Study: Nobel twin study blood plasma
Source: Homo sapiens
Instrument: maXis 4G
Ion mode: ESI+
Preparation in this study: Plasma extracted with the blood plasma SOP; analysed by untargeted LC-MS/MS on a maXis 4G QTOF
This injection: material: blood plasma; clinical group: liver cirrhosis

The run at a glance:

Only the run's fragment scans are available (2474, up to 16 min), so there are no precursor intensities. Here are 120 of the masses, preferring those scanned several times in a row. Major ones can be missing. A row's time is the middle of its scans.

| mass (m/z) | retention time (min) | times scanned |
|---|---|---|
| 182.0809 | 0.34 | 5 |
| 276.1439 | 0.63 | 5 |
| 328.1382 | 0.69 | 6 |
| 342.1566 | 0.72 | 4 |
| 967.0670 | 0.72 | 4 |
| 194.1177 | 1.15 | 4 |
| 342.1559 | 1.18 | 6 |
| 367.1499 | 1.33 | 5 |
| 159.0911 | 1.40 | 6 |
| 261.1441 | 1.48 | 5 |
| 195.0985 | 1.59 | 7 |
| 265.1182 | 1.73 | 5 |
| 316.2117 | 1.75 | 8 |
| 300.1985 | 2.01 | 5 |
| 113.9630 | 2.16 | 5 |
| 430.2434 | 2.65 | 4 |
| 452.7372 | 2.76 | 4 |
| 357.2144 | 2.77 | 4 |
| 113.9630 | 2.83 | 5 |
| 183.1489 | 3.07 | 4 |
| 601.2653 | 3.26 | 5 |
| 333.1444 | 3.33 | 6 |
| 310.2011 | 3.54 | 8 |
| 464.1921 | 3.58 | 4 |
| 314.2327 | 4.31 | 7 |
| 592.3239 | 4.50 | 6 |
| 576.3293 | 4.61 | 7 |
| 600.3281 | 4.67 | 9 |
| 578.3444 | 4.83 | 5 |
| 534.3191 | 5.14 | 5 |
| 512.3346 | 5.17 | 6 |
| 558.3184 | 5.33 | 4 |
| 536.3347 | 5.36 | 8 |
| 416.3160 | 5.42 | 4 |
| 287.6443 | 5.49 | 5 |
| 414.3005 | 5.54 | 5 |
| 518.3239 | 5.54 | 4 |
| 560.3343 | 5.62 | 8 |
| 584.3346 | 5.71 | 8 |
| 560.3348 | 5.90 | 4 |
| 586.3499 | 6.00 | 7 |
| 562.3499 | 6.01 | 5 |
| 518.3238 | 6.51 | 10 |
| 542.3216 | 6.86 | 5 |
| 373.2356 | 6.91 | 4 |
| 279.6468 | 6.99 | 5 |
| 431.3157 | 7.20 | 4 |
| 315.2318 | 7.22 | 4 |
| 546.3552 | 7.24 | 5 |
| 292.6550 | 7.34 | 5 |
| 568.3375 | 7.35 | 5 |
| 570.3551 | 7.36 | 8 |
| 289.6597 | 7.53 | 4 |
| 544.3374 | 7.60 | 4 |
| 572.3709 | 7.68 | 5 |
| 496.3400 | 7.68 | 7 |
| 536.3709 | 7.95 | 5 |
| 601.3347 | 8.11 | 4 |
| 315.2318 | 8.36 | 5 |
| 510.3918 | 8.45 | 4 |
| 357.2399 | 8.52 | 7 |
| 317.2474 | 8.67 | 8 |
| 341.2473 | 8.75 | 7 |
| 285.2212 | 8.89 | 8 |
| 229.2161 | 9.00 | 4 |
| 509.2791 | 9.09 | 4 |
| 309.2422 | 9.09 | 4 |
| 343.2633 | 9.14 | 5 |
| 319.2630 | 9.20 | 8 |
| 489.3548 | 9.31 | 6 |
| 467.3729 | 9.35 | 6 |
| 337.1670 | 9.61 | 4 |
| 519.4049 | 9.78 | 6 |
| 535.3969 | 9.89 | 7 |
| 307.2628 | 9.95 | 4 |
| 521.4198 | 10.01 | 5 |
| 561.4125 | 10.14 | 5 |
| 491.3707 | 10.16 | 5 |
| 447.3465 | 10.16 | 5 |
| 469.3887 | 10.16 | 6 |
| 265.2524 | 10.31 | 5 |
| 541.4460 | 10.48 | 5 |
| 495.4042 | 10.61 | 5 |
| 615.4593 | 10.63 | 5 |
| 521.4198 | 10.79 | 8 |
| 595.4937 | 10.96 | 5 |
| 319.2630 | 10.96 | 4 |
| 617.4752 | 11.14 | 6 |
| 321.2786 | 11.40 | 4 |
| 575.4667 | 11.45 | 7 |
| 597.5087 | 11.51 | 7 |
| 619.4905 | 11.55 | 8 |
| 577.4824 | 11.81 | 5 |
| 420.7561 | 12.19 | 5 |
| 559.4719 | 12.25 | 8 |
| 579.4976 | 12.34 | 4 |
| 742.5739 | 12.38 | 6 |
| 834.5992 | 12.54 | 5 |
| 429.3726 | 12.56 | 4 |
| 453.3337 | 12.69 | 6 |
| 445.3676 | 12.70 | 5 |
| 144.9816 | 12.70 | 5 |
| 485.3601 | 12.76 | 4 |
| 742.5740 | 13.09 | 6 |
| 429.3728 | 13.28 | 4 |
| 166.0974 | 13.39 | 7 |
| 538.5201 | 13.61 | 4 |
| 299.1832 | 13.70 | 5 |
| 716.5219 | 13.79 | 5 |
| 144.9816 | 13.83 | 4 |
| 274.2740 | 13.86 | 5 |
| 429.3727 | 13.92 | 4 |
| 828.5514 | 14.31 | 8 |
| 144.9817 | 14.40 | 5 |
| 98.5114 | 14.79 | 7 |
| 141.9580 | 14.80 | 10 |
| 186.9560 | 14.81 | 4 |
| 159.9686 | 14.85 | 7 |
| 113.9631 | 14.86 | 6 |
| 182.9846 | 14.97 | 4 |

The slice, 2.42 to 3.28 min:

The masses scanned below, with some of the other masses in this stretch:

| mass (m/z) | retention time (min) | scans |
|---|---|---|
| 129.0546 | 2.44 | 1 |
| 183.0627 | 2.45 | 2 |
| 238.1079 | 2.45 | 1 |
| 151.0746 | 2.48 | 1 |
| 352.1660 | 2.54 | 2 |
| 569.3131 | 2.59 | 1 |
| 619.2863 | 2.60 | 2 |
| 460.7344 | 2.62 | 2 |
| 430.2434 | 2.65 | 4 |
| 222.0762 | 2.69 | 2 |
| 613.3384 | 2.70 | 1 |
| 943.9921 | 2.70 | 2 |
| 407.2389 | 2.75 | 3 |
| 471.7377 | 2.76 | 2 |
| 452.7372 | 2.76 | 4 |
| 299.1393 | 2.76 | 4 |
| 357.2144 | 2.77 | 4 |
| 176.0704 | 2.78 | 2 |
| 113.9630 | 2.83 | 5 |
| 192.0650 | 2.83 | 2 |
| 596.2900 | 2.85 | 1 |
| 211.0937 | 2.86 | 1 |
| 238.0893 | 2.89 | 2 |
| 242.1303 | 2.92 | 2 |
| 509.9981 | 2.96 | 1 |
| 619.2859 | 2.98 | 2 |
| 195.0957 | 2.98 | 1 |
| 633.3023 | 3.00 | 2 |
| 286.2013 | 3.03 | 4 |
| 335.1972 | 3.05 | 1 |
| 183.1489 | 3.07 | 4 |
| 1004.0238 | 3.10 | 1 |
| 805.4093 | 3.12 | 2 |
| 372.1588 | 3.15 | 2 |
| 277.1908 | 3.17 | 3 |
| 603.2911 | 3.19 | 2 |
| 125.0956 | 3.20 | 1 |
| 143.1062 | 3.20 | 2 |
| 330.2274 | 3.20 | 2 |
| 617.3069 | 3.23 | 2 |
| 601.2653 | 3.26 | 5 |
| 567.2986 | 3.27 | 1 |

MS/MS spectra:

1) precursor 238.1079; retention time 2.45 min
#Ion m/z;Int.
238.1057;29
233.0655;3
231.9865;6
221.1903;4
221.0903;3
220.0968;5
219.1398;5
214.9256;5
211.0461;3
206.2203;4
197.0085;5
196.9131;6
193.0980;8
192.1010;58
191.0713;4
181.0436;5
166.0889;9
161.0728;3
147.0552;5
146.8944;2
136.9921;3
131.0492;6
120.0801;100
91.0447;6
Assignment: [M+H]+ of C12H15NO4; best candidate, uncertain: N-lactoyl-phenylalanine, CC(O)C(=O)NC(Cc1ccccc1)C(=O)O. This scan alone may not settle the call.
Ranked candidates for C12H15NO4 [M+H]+: N-lactoyl-phenylalanine, CC(O)C(=O)NC(Cc1ccccc1)C(=O)O, p=0.52; 3-hydroxypropionyl phenylalanine, O=C(CCO)NC(Cc1ccccc1)C(=O)O, p=0.06; other, p=0.42
Annotated peaks: 238.1057 precursor; 220.0968 C12H14NO3+; 192.1010 C11H14NO2+; 131.0492 C9H7O+; 120.0801 C8H10N+

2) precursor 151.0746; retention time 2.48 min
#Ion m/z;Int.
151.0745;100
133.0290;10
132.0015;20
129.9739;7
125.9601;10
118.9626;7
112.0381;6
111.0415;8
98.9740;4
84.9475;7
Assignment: Ion formula C9H11O2+; adduct and structure open. May be an in-source fragment.

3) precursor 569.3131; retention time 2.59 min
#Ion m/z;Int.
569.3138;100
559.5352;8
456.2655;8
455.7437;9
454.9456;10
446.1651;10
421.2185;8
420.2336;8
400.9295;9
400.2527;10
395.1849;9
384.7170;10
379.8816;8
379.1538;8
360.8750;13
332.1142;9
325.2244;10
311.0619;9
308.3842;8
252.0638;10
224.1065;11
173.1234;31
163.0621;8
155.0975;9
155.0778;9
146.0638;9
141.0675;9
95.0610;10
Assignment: Ion formula C24H50NaO13+; adduct and structure open. This ion alone may not settle the call.

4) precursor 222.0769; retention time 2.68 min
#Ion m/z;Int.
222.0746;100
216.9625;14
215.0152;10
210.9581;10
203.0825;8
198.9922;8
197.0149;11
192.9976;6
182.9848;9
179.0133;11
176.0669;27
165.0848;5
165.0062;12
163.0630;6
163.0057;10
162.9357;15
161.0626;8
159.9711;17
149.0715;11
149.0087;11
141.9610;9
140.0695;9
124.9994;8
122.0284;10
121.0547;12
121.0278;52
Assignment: Best ion formula, uncertain: C11H12NO4+. This scan alone may not settle the call.

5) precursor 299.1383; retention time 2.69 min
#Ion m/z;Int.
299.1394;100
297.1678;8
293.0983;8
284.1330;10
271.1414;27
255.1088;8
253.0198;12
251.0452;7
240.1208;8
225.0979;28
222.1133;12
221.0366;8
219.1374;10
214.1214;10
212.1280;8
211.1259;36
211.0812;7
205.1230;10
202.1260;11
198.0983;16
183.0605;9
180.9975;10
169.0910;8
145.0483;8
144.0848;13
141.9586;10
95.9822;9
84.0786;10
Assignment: Best ion formula, uncertain: C17H19N2O3+.

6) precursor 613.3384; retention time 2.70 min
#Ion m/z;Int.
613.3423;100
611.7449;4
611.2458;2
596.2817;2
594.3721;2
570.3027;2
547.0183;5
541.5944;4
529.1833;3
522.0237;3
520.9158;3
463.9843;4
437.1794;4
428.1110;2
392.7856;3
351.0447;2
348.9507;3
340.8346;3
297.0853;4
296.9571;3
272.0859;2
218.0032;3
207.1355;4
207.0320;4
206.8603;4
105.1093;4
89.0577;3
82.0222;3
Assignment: Best ion formula, uncertain: C26H54NaO14+. This ion alone may not settle the call.

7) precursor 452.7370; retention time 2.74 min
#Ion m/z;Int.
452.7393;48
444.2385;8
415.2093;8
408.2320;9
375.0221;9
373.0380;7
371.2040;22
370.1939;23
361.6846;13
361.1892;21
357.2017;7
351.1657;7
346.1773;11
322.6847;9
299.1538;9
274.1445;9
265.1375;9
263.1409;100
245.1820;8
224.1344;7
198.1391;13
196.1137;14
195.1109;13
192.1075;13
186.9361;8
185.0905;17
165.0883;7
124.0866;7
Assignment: By mass alone: 124.0866 C6H10N3+. No formula scored well. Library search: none.

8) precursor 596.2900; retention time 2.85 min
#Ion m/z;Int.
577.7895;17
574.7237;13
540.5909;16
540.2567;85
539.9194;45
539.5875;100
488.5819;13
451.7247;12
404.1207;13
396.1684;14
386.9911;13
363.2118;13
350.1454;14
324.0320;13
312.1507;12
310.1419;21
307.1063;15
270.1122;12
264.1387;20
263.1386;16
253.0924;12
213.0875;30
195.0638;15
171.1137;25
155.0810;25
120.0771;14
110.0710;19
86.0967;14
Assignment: By mass alone: 155.0810 C7H11N2O2+, 110.0710 C5H8N3+, 86.0967 C5H12N+. No formula scored well. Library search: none.

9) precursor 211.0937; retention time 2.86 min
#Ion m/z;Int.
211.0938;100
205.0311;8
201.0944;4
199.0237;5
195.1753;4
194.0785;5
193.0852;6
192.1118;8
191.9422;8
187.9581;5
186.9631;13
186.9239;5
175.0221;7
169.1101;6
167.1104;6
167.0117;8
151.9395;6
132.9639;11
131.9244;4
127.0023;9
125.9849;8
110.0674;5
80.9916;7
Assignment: Ion formula C9H16NaO4+; adduct and structure open. This ion alone may not settle the call.

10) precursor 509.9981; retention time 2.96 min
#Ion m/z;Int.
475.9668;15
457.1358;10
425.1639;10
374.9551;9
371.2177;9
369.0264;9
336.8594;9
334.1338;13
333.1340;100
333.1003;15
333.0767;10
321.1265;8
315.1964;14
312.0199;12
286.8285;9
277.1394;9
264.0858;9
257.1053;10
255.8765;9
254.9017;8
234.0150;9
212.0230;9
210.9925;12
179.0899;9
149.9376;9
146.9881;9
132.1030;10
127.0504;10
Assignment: By mass alone: 127.0504 C5H7N2O2+. No formula scored well. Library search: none.

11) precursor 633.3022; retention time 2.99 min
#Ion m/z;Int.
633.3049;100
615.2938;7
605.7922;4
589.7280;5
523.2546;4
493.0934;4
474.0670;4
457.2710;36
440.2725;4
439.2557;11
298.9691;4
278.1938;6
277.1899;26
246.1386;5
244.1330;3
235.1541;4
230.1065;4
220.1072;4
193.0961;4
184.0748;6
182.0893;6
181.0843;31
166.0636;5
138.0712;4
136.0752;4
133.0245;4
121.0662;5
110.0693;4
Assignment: Precursor loses C6H8O6 to 457.2710. By mass alone: 136.0752 C8H10NO+. No formula scored well. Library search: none.

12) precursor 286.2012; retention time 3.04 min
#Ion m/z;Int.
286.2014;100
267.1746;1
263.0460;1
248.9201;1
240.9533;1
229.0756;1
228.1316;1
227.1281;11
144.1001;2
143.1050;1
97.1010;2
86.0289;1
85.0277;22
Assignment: Ion formula C15H28NO4+; adduct and structure open.
Annotated peaks: 286.2014 precursor; 227.1281 C12H19O4+; 97.1010 C7H13+; 85.0277 C4H5O2+

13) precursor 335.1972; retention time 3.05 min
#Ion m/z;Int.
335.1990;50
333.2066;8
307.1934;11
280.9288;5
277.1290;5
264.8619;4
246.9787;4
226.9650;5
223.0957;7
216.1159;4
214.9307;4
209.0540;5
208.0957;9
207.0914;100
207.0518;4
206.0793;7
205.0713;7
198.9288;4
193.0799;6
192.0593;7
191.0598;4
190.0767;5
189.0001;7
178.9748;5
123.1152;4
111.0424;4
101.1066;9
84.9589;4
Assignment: Best ion formula, uncertain: C19H23N6+.
Ranked candidates for C19H22N6 [M+H]+: CN1CCN(Cc2ccc(-c3ccccc3-c3nn[nH]n3)cc2)CC1, p=0.15; CCCCC(N)=NCc1ccc(-c2ccccc2-c2nn[nH]n2)cc1, p=0.09; other, p=0.76
Annotated peaks: 335.1990 precursor; 207.0914 C14H11N2+; 101.1066 C5H13N2+

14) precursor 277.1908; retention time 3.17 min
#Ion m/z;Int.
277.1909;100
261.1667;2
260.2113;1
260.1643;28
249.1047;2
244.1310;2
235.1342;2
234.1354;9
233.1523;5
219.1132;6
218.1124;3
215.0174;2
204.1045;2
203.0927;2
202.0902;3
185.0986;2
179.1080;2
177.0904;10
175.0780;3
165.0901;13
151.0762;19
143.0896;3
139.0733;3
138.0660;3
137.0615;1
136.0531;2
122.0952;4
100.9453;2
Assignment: Precursor loses NH3 to 260.1643. No formula scored well. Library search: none.

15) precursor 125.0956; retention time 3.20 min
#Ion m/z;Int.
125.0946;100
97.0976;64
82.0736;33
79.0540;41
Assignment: Best ion formula, uncertain: C8H13O+. This ion alone may not settle the call.

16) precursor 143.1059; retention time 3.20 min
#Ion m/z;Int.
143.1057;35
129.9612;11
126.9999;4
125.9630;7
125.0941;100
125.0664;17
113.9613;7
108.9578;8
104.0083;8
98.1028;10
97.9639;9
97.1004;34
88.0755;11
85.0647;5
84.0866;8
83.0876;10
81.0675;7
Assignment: Ion formula C8H15O2+; adduct and structure open. This scan alone may not settle the call.

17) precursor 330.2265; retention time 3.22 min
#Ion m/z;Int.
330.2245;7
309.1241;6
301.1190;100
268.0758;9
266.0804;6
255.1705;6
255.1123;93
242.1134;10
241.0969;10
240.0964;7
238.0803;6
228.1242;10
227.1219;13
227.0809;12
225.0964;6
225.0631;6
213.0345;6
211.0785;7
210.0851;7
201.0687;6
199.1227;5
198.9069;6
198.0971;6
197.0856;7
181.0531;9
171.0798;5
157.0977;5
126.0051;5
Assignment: Best ion formula, uncertain: C17H32NO5+. This scan alone may not settle the call. Some main peaks are unassigned, so the spectrum may be mixed.

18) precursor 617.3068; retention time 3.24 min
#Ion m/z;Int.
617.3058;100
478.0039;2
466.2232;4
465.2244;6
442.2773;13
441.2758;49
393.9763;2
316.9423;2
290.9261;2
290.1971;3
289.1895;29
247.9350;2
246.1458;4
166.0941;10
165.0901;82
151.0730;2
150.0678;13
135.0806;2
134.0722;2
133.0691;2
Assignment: Ion C32H45N2O10+, likely [M+H]+ of C32H44N2O10; structure open.
Ranked candidates for C32H44N2O10 [M+H]+: COc1ccc(CCN(CCCC(C#N)(c2ccc(OC)c(OC)c2)C(C)C)C2OC(C(=O)O)C(O)C(O)C2O)cc1OC, p=0.46; COc1ccc(CCN(C)CCCC(C#N)(c2ccc(OC3OC(C(=O)O)C(O)C(O)C3O)c(OC)c2)C(C)C)cc1OC (in silico), p=0.05; other, p=0.49
Annotated peaks: 617.3058 precursor; 465.2244 C28H33O6+; 441.2758 C31H37O2+; 289.1895 C17H25N2O2+; 165.0901 C10H13O2+; 150.0678 C9H10O2+•

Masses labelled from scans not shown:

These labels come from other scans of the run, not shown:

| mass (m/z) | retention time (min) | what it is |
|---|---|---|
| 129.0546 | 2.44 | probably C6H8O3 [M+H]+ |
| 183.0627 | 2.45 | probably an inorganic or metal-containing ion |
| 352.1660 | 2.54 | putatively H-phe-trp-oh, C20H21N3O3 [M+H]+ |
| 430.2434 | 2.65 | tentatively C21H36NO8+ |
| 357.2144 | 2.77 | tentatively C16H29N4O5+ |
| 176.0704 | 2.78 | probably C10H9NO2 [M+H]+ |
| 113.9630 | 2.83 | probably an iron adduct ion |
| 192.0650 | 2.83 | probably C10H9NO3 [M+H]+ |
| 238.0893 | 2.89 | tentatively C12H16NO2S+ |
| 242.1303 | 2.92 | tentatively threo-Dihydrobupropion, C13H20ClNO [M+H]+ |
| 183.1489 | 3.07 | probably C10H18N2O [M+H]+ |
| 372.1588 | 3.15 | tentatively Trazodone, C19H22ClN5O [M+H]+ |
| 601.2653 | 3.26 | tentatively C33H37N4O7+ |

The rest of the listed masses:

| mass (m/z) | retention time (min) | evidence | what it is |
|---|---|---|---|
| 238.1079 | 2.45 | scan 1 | tentatively N-lactoyl-phenylalanine, C12H15NO4 [M+H]+ |
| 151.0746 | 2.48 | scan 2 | probably C9H11O2+ |
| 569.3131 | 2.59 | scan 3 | probably C24H50NaO13+ |
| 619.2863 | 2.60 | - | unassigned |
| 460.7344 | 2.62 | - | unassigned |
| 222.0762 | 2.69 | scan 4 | tentatively C11H12NO4+ |
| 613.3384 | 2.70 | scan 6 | tentatively C26H54NaO14+ |
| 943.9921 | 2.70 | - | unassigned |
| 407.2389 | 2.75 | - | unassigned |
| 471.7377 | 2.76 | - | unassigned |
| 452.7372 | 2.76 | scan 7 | unassigned |
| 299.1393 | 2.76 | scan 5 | tentatively C17H19N2O3+ |
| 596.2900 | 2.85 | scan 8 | unassigned |
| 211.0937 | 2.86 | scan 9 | probably C9H16NaO4+ |
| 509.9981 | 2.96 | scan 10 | unassigned |
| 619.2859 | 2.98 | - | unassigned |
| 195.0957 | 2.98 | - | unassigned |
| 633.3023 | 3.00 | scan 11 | unassigned |
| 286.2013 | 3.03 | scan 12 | C15H28NO4+ |
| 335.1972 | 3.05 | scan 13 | tentatively C19H23N6+ |
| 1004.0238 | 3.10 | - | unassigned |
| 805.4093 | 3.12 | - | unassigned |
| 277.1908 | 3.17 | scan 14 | unassigned |
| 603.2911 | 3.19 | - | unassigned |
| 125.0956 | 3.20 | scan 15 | tentatively C8H13O+ |
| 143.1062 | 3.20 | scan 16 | probably C8H15O2+ |
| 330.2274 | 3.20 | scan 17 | tentatively C17H32NO5+ (the spectrum may be mixed) |
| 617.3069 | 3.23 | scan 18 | probably C32H44N2O10 [M+H]+ |
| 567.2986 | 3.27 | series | probably an ethoxylated polymer, in a series with steps of C2H4O |